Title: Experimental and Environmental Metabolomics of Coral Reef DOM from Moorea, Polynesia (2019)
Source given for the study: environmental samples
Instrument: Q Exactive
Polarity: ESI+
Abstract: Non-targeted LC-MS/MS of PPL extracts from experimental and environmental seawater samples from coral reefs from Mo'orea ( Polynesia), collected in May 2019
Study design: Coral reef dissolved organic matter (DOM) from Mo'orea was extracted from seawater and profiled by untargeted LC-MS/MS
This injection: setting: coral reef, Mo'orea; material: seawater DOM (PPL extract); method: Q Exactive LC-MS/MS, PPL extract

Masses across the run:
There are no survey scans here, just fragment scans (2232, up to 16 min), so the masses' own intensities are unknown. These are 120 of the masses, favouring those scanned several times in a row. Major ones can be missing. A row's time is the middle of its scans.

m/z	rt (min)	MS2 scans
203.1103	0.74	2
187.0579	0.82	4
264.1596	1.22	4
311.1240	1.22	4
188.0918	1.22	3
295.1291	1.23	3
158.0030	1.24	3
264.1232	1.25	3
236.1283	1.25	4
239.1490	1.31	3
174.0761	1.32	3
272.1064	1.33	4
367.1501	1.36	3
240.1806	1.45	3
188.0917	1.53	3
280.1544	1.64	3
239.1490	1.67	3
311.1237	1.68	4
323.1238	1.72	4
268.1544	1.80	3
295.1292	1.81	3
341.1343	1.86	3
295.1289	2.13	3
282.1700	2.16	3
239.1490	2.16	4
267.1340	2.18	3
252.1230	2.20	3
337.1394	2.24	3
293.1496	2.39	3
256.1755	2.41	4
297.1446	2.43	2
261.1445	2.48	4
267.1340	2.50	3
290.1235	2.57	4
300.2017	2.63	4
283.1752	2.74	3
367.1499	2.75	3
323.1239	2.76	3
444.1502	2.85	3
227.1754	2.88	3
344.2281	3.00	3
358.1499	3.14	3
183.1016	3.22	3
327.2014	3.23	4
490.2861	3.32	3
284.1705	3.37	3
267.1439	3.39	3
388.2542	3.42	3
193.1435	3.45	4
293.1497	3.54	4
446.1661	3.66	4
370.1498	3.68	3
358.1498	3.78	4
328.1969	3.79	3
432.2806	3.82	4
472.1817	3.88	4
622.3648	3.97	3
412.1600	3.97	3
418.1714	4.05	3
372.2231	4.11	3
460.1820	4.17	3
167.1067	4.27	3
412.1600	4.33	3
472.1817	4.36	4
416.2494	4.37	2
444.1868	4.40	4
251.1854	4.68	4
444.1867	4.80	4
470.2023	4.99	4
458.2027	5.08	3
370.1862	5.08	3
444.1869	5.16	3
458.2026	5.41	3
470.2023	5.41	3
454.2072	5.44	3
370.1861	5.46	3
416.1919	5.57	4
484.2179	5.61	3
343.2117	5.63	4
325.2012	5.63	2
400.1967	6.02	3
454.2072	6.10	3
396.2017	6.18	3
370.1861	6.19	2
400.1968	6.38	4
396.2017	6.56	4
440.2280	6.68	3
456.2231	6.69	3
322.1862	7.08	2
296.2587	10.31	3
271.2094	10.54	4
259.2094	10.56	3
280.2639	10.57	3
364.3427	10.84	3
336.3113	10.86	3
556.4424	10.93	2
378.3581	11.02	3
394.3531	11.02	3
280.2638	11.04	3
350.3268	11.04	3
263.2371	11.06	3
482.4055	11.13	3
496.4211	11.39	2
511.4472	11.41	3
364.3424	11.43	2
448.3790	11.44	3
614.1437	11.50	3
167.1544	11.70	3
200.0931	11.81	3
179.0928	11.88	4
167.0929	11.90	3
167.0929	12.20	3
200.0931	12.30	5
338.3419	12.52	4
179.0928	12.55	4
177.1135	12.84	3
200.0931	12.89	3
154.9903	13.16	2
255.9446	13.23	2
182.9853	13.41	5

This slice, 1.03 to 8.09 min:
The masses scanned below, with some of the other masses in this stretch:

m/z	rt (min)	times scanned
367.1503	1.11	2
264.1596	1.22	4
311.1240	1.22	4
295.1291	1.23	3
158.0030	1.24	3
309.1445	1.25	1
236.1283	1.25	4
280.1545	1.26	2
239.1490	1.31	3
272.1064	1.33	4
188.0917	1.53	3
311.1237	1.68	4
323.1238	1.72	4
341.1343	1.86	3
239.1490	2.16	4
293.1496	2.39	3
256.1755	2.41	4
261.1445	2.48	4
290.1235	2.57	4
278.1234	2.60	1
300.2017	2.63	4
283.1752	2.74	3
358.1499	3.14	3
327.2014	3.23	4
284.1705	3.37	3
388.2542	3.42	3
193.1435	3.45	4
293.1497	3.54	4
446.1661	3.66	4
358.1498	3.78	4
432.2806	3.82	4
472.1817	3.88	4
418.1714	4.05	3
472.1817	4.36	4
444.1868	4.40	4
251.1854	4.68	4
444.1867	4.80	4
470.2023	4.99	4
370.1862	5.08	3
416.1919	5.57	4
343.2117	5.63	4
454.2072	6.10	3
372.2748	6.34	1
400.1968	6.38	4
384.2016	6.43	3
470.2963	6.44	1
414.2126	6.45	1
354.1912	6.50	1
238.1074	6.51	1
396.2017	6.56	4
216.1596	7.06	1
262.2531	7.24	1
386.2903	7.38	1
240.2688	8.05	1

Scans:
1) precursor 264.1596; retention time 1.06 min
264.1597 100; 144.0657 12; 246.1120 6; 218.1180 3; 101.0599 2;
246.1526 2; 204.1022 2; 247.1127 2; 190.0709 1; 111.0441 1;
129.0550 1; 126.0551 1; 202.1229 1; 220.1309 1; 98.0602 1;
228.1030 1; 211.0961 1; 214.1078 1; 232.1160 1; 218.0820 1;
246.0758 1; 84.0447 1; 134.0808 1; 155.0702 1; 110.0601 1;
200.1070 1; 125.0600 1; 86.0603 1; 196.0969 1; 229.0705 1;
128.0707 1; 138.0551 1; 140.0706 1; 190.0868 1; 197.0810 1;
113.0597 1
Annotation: Ion formula probably C15H22NO3+. Confidence 0.76.
Fragment ions: 264.1597: C15H22NO3+ precursor; 218.1180: C13H16NO2+; 204.1022: C12H14NO2+; 202.1229: C13H16NO+; 200.1070: C13H14NO+; 196.0969: C10H14NO3+; 190.0868: C11H12NO2+; 155.0702: C8H11O3+; 144.0657: C6H10NO3+; 140.0706: C7H10NO2+; 138.0551: C7H8NO2+; 134.0808: C5H12NO3+; 129.0550: C6H9O3+; 128.0707: C6H10NO2+; 126.0551: C6H8NO2+; 125.0600: C7H9O2+; 113.0597: C6H9O2+; 111.0441: C6H7O2+; 110.0601: C6H8NO+; 101.0599: C5H9O2+; 98.0602: C5H8NO+; 86.0603: C4H8NO+; 84.0447: C4H6NO+

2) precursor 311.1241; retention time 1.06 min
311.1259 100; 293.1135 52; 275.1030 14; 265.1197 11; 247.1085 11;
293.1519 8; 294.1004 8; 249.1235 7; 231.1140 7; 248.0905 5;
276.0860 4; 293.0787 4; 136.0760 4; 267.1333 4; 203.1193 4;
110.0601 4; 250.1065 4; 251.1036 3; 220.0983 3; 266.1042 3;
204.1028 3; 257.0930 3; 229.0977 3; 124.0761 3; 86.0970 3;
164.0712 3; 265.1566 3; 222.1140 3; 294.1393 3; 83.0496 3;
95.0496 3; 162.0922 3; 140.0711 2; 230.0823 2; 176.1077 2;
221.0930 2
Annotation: C14H19N2O6+; most likely C14H18N2O6 as [M+H]+. No structure assigned. Confidence 0.87.
Fragment ions: 311.1259: C14H19N2O6+ precursor; 293.1135: C14H17N2O5+; 276.0860: C14H14NO5+; 275.1030: C14H15N2O4+; 267.1333: C13H19N2O4+; 257.0930: C14H13N2O3+; 251.1036: C12H15N2O4+; 249.1235: C13H17N2O3+; 247.1085: C13H15N2O3+; 230.0823: C13H12NO3+; 229.0977: C13H13N2O2+; 221.0930: C11H13N2O3+; 204.1028: C12H14NO2+; 176.1077: C11H14NO+; 164.0712: C9H10NO2+; 162.0922: C10H12NO+; 140.0711: C7H10NO2+; 136.0760: C8H10NO+; 124.0761: C7H10NO+; 110.0601: C6H8NO+; 95.0496: C6H7O+; 86.0970: C5H12N+; 83.0496: C5H7O+

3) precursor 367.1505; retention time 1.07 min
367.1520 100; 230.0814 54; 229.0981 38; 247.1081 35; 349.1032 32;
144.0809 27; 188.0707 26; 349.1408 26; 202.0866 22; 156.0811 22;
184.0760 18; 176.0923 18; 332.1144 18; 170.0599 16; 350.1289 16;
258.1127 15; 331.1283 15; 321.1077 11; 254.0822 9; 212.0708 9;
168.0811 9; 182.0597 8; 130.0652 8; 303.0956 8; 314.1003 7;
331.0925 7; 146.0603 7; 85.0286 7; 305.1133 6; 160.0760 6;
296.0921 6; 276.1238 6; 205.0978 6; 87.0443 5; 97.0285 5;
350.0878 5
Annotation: Neutral losses: H2O to 349.1408, H2O + NH3 to 332.1144, C2H6O to 321.1077, C6H10O5 to 205.0978. Candidate ion formulas, none certain: C17H23N2O7+, score 0.92. If right, neutral C17H22N2O7, [M+H]+. Assuming C17H23N2O7+: assigned product ions: 349.1408 C17H21N2O6+, 331.1283 C17H19N2O5+, 321.1077 C15H17N2O6+, 305.1133 C15H17N2O5+, 296.0921 C17H14NO4+, 276.1238 C15H18NO4+, 258.1127 C15H16NO3+, 254.0822 C15H12NO3+, 247.1081 C13H15N2O3+, 230.0814 C13H12NO3+, 229.0981 C13H13N2O2+, 205.0978 C11H13N2O2+, 202.0866 C12H12NO2+, 188.0707 C11H10NO2+, 184.0760 C12H10NO+, 182.0597 C12H8NO+, 176.0923 C7H14NO4+, 170.0599 C11H8NO+, 168.0811 C12H10N+, 160.0760 C10H10NO+, 156.0811 C11H10N+, 146.0603 C9H8NO+, 144.0809 C10H10N+, 130.0652 C9H8N+, 97.0285 C5H5O2+, 87.0443 C4H7O2+, 85.0286 C4H5O2+. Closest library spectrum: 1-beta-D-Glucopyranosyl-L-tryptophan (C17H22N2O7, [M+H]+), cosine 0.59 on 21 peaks; too weak to name it.

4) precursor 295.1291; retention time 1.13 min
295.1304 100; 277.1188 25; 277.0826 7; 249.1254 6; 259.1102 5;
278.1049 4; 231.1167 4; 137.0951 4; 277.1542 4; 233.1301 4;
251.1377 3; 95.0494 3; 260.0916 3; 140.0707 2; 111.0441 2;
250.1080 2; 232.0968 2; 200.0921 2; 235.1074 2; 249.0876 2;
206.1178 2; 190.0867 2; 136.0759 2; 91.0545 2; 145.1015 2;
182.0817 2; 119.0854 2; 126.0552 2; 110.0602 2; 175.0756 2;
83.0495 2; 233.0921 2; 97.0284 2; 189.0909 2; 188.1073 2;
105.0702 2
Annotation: Composition C14H19N2O5+; not identified further.

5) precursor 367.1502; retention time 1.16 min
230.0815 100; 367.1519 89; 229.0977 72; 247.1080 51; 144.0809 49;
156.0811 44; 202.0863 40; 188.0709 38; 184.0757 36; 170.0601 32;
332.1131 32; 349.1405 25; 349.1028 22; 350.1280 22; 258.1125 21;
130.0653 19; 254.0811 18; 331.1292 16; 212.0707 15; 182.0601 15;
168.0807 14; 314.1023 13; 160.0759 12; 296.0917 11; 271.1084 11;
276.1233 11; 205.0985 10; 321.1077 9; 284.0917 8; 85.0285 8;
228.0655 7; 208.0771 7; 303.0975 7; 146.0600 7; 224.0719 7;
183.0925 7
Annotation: Neutral losses: H2O to 349.1405, H2O + NH3 to 332.1131, 2 H2O to 331.1292, C6H10O5 to 205.0985. Candidate ion formulas, none certain: C17H23N2O7+, score 0.91. If right, neutral C17H22N2O7, [M+H]+. Assuming C17H23N2O7+: assigned product ions: 349.1405 C17H21N2O6+, 332.1131 C17H18NO6+, 331.1292 C17H19N2O5+, 321.1077 C15H17N2O6+, 314.1023 C17H16NO5+, 303.0975 C15H15N2O5+, 296.0917 C17H14NO4+, 284.0917 C16H14NO4+, 276.1233 C15H18NO4+, 271.1084 C15H15N2O3+, 258.1125 C15H16NO3+, 254.0811 C15H12NO3+, 247.1080 C13H15N2O3+, 230.0815 C13H12NO3+, 229.0977 C13H13N2O2+, 202.0863 C12H12NO2+, 188.0709 C11H10NO2+, 184.0757 C12H10NO+, 183.0925 C12H11N2+, 182.0601 C12H8NO+, 170.0601 C11H8NO+, 168.0807 C12H10N+, 160.0759 C10H10NO+, 156.0811 C11H10N+, 146.0600 C9H8NO+, 144.0809 C10H10N+, 130.0653 C9H8N+, 85.0285 C4H5O2+. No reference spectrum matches.

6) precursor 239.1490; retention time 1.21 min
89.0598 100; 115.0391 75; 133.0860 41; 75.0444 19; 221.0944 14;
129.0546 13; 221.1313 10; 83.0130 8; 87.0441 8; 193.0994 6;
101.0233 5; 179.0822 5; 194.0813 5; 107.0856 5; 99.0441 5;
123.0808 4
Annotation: Candidate ion formulas, none certain: C10H23O6+, score 0.72. If right, neutral C10H22O6, [M+H]+. Assuming C10H23O6+: assigned ions: 133.0860 C6H13O3+, 129.0546 C6H9O3+, 123.0808 C8H11O+, 115.0391 C5H7O3+, 107.0856 C8H11+, 101.0233 C4H5O3+, 99.0441 C5H7O2+, 89.0598 C4H9O2+, 87.0441 C4H7O2+, 83.0130 C4H3O2+, 75.0444 C3H7O2+. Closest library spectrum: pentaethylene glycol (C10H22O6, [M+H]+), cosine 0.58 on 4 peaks; too weak to name it.

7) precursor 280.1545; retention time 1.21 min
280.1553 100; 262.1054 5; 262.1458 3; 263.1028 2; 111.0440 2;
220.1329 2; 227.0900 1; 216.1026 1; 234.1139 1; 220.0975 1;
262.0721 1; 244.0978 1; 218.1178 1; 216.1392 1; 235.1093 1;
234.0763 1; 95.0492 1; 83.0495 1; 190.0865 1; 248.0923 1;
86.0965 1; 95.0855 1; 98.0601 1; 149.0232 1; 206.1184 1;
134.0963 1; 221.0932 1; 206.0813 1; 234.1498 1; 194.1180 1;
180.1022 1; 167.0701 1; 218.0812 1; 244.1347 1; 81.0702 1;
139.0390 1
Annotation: Ion formula probably C15H22NO4+. Confidence 0.89.
Fragment ions: 280.1553: C15H22NO4+ precursor; 234.1498: C14H20NO2+; 220.1329: C13H18NO2+; 220.0975: C12H14NO3+; 218.1178: C13H16NO2+; 218.0812: C12H12NO3+; 216.1392: C14H18NO+; 216.1026: C13H14NO2+; 206.1184: C12H16NO2+; 206.0813: C11H12NO3+; 194.1180: C11H16NO2+; 190.0865: C11H12NO2+; 180.1022: C10H14NO2+; 167.0701: C9H11O3+; 149.0232: C8H5O3+; 139.0390: C7H7O3+; 134.0963: C9H12N+; 111.0440: C6H7O2+; 98.0601: C5H8NO+; 95.0855: C7H11+; 95.0492: C6H7O+; 86.0965: C5H12N+; 83.0495: C5H7O+; 81.0702: C6H9+

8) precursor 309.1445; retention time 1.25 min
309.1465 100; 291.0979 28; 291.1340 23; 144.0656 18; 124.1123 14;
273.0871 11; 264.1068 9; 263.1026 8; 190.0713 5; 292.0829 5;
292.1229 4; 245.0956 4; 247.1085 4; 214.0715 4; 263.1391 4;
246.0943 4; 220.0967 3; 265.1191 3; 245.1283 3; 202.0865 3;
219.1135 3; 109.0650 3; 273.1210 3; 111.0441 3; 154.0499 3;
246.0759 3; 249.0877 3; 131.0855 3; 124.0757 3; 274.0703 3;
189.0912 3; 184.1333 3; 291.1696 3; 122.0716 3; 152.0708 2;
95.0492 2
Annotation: Composition C15H21N2O5+; not identified further. A better scan would help confirm this. Confidence 0.95.
Fragment ions: 309.1465: C15H21N2O5+ precursor; 291.1340: C15H19N2O4+; 265.1191: C13H17N2O4+; 263.1391: C14H19N2O3+; 263.1026: C13H15N2O4+; 249.0877: C12H13N2O4+; 247.1085: C13H15N2O3+; 246.0759: C13H12NO4+; 245.1283: C14H17N2O2+; 220.0967: C12H14NO3+; 219.1135: C12H15N2O2+; 214.0715: C9H12NO5+; 202.0865: C12H12NO2+; 190.0713: C7H12NO5+; 189.0912: C12H13O2+; 184.1333: C10H18NO2+; 154.0499: C7H8NO3+; 152.0708: C8H10NO2+; 144.0656: C6H10NO3+; 131.0855: C10H11+; 124.1123: C8H14N+; 124.0757: C7H10NO+; 111.0441: C6H7O2+; 109.0650: C7H9O+; 95.0492: C6H7O+

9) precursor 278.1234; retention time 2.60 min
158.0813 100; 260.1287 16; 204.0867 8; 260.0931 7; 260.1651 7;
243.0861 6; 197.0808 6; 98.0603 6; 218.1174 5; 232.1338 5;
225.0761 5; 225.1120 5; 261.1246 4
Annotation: Ion formula probably C11H20NO7+. Another ion of the same compound would help confirm this. Confidence 0.67.
Fragment ions: 243.0861: C11H15O6+; 225.0761: C11H13O5+; 204.0867: C8H14NO5+; 197.0808: C10H13O4+; 158.0813: C7H12NO3+; 98.0603: C5H8NO+

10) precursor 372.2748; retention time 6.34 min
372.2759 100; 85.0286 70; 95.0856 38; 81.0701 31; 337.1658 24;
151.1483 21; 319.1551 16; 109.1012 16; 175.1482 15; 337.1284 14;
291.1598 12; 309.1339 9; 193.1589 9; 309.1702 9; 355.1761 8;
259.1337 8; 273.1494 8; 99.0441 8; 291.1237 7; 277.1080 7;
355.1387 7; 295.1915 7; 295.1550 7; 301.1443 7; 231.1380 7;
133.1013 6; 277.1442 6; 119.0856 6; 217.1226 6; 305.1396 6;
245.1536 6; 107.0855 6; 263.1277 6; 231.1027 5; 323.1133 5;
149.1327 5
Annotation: acylcarnitine; CAR 13:1;O; C20H37NO5; [M+H]+. The places of the oxygens and of any double bond are not determined.
Fragment ions: 372.2759: C20H38NO5+ precursor; 295.1915: C17H27O4+; 193.1589: C13H21O+; 175.1482: C13H19+; 151.1483: C11H19+; 149.1327: C11H17+; 133.1013: C10H13+; 119.0856: C9H11+; 109.1012: C8H13+; 107.0855: C8H11+; 99.0441: C5H7O2+; 95.0856: C7H11+; 85.0286: C4H5O2+; 81.0701: C6H9+

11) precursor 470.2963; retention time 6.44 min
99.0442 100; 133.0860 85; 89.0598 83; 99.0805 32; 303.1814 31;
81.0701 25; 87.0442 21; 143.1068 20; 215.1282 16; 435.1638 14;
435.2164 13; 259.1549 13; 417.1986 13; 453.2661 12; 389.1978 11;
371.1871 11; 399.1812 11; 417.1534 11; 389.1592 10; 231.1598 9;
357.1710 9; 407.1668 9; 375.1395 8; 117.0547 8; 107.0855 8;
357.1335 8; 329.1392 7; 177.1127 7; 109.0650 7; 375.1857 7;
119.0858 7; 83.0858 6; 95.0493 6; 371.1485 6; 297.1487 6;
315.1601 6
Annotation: C21H44NO10+; most likely C21H40O10 as [M+NH4]+. No structure assigned. Confidence 0.90.
Fragment ions: 231.1598: C12H23O4+; 215.1282: C11H19O4+; 177.1127: C8H17O4+; 143.1068: C8H15O2+; 133.0860: C6H13O3+; 119.0858: C9H11+; 117.0547: C5H9O3+; 109.0650: C7H9O+; 107.0855: C8H11+; 99.0805: C6H11O+; 99.0442: C5H7O2+; 95.0493: C6H7O+; 89.0598: C4H9O2+; 87.0442: C4H7O2+; 83.0858: C6H11+; 81.0701: C6H9+

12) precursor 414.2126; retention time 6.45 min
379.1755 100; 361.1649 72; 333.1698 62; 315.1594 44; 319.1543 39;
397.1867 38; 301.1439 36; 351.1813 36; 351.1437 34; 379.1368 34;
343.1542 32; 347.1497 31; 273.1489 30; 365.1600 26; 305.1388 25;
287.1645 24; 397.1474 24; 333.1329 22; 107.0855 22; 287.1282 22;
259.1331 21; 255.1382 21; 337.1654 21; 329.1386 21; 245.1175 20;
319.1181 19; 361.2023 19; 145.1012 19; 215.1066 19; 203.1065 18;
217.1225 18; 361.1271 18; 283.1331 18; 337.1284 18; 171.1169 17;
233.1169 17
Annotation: C20H32NO8+; most likely C20H28O8 as [M+NH4]+. No structure assigned. Confidence 0.96.
Fragment ions: 397.1867: C20H29O8+; 379.1755: C20H27O7+; 365.1600: C19H25O7+; 361.1649: C20H25O6+; 351.1813: C19H27O6+; 351.1437: C18H23O7+; 347.1497: C19H23O6+; 343.1542: C20H23O5+; 337.1654: C18H25O6+; 337.1284: C17H21O7+; 333.1698: C19H25O5+; 333.1329: C18H21O6+; 329.1386: C19H21O5+; 319.1543: C18H23O5+; 319.1181: C17H19O6+; 315.1594: C19H23O4+; 305.1388: C17H21O5+; 301.1439: C18H21O4+; 287.1645: C18H23O3+; 287.1282: C17H19O4+; 283.1331: C18H19O3+; 273.1489: C17H21O3+; 255.1382: C17H19O2+; 233.1169: C14H17O3+; 217.1225: C14H17O2+; 215.1066: C14H15O2+; 203.1065: C13H15O2+; 171.1169: C13H15+; 145.1012: C11H13+; 107.0855: C8H11+

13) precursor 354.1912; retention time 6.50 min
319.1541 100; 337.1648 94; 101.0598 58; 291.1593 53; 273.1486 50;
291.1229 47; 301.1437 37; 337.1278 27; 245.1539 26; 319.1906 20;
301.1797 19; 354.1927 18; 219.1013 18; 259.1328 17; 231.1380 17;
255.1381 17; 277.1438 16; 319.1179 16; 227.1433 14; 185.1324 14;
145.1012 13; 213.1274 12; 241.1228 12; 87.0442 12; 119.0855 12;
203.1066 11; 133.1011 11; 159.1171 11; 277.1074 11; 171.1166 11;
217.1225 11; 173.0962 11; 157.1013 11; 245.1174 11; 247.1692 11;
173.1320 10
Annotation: C18H28NO6+; most likely C18H24O6 as [M+NH4]+. No structure assigned. Confidence 0.98.
Fragment ions: 354.1927: C18H28NO6+ precursor; 337.1648: C18H25O6+; 319.1541: C18H23O5+; 301.1437: C18H21O4+; 291.1593: C17H23O4+; 291.1229: C16H19O5+; 277.1438: C16H21O4+; 277.1074: C15H17O5+; 273.1486: C17H21O3+; 259.1328: C16H19O3+; 255.1381: C17H19O2+; 247.1692: C16H23O2+; 245.1539: C16H21O2+; 245.1174: C15H17O3+; 241.1228: C16H17O2+; 231.1380: C15H19O2+; 227.1433: C16H19O+; 219.1013: C13H15O3+; 217.1225: C14H17O2+; 213.1274: C15H17O+; 203.1066: C13H15O2+; 185.1324: C14H17+; 173.1320: C13H17+; 173.0962: C12H13O+; 171.1166: C13H15+; 159.1171: C12H15+; 157.1013: C12H13+; 145.1012: C11H13+; 133.1011: C10H13+; 119.0855: C9H11+; 101.0598: C5H9O2+; 87.0442: C4H7O2+

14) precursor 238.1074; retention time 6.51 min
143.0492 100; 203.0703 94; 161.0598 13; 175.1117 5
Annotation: Composition C12H16NO4+; not identified further. Confidence 1.00.
Fragment ions: 203.0703: C12H11O3+; 161.0598: C10H9O2+; 143.0492: C10H7O+

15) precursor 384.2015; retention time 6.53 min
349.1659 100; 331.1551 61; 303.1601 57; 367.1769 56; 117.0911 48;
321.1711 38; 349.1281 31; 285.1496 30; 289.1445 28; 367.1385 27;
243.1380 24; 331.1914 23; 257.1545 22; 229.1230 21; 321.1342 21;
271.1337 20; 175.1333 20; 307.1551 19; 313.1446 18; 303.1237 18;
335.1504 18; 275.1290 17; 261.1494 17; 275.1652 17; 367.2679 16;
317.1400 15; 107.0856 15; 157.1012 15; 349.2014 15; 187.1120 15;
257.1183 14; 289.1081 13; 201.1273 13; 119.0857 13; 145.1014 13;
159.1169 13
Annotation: C19H30NO7+; most likely C19H26O7 as [M+NH4]+. No structure assigned. Confidence 0.98.
Fragment ions: 349.1659: C19H25O6+; 335.1504: C18H23O6+; 331.1551: C19H23O5+; 321.1711: C18H25O5+; 321.1342: C17H21O6+; 313.1446: C19H21O4+; 307.1551: C17H23O5+; 303.1601: C18H23O4+; 303.1237: C17H19O5+; 289.1445: C17H21O4+; 289.1081: C16H17O5+; 285.1496: C18H21O3+; 275.1652: C17H23O3+; 275.1290: C16H19O4+; 271.1337: C17H19O3+; 261.1494: C16H21O3+; 257.1545: C17H21O2+; 257.1183: C16H17O3+; 243.1380: C16H19O2+; 201.1273: C14H17O+; 187.1120: C13H15O+; 175.1333: C9H19O3+; 159.1169: C12H15+; 157.1012: C12H13+; 145.1014: C11H13+; 119.0857: C9H11+; 117.0911: C6H13O2+; 107.0856: C8H11+

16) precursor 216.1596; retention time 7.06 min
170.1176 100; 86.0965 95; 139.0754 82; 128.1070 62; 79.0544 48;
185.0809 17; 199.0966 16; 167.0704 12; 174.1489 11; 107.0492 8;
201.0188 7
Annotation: Likely Ethyl 3-(N-butylacetamido)propionate, CCCCN(CCC(=O)OCC)C(C)=O (C11H21NO3, [M+H]+). Confidence 0.90.
Ranked candidates for C11H21NO3 [M+H]+: Ethyl 3-(N-butylacetamido)propionate, CCCCN(CCC(=O)OCC)C(C)=O (90%); not listed (10%)
Fragment ions: 174.1489: C9H20NO2+; 170.1176: C9H16NO2+; 139.0754: C8H11O2+; 128.1070: C7H14NO+ (piece *CN(CCCC)C(C)=O); 107.0492: C7H7O+; 86.0965: C5H12N+; 79.0544: C6H7+

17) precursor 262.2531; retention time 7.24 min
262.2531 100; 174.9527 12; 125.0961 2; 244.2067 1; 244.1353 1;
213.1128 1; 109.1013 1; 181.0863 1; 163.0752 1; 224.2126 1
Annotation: Small ions: 109.1013 C8H13+. No confident formula. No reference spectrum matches.

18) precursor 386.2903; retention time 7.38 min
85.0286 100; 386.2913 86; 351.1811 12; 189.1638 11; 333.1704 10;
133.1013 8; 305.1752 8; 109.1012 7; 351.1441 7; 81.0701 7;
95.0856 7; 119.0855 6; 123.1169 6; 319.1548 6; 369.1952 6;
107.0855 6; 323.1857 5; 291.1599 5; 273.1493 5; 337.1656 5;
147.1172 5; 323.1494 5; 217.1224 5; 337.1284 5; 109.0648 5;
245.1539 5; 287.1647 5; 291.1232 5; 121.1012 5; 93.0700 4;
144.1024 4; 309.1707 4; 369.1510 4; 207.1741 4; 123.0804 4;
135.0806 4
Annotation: CAR 14:1;O, C21H39NO5, [M+H]+; acylcarnitine by its class-specific fragments.
Fragment ions: 386.2913: C21H40NO5+ precursor; 207.1741: C14H23O+; 189.1638: C14H21+; 147.1172: C11H15+; 144.1024: C7H14NO2+; 135.0806: C9H11O+; 133.1013: C10H13+; 123.1169: C9H15+; 123.0804: C8H11O+; 121.1012: C9H13+; 119.0855: C9H11+; 109.1012: C8H13+; 109.0648: C7H9O+; 107.0855: C8H11+; 95.0856: C7H11+; 93.0700: C7H9+; 85.0286: C4H5O2+; 81.0701: C6H9+

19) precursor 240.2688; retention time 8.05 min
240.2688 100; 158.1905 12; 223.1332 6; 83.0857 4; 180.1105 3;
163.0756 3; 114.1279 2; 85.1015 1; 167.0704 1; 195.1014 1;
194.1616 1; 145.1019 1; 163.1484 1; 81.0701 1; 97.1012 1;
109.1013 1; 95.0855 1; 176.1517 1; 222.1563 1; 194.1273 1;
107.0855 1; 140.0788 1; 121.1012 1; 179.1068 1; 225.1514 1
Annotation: C16H34N+; most likely C16H33N as [M+H]+. No structure assigned. Confidence 0.87.
Ranked candidates for C16H33N [M+H]+: CC(C)CCCCCCN(C)C1CCCCC1 (in silico) (12%); N-methyl-N-nonylcyclohexanamine, CCCCCCCCCN(C)C1CCCCC1 (8%); CC(C)CCCCCCCNC1CCCCC1 (in silico) (6%); not listed (74%)
Fragment ions: 240.2688: C16H34N+ precursor; 158.1905: C10H24N+; 114.1279: C7H16N+; 109.1013: C8H13+; 97.1012: C7H13+; 95.0855: C7H11+; 85.1015: C6H13+; 83.0857: C6H11+; 81.0701: C6H9+

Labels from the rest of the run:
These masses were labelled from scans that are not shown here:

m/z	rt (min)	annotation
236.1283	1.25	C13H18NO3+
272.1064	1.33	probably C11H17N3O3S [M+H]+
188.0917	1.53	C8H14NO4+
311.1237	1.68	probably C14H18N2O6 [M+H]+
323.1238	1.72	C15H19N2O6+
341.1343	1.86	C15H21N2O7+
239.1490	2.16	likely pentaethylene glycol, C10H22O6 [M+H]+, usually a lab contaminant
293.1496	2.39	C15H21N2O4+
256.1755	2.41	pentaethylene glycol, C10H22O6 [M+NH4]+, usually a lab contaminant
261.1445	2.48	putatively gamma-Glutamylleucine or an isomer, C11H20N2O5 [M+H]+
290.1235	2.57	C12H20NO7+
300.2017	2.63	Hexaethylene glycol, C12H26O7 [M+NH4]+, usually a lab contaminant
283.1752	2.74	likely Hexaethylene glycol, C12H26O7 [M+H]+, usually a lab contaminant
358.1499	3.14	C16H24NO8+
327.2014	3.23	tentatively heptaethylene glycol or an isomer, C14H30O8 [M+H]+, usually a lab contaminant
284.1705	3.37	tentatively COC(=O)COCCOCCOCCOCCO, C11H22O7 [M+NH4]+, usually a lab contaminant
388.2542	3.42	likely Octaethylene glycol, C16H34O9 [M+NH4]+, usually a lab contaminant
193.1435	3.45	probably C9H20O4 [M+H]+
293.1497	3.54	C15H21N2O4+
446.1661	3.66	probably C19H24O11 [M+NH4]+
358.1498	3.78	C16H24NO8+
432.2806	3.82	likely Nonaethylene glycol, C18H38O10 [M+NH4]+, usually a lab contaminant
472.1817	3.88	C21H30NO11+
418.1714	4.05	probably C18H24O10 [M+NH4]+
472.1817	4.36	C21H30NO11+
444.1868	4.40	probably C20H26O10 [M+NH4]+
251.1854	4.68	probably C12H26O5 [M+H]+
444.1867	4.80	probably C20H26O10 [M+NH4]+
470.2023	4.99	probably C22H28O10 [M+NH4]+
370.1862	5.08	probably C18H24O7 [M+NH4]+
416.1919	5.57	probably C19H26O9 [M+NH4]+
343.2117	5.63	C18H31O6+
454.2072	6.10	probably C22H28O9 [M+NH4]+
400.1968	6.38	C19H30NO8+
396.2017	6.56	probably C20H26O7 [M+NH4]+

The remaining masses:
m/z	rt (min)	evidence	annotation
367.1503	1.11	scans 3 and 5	not assigned
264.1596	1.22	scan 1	tentatively C15H22NO3+
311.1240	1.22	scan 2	probably C14H18N2O6 [M+H]+
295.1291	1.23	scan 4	probably C14H19N2O5+
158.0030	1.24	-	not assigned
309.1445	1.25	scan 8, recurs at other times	probably C15H21N2O5+ (perhaps background, or a peak's tail)
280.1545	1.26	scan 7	tentatively C15H22NO4+
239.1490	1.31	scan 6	not assigned
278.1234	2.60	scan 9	tentatively C11H20NO7+
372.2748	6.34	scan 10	CAR 13:1;O, C20H37NO5 [M+H]+
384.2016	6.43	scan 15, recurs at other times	probably C19H26O7 [M+NH4]+ (perhaps background, or a peak's tail)
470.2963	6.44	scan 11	probably C21H40O10 [M+NH4]+, in a PEG-type series, so probably a contaminant
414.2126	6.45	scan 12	probably C20H28O8 [M+NH4]+
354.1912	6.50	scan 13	probably C18H24O6 [M+NH4]+
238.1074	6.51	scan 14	C12H16NO4+
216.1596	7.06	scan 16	likely Ethyl 3-(N-butylacetamido)propionate, C11H21NO3 [M+H]+
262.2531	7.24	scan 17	not assigned
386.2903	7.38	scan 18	CAR 14:1;O, C21H39NO5 [M+H]+
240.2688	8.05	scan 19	probably C16H33N [M+H]+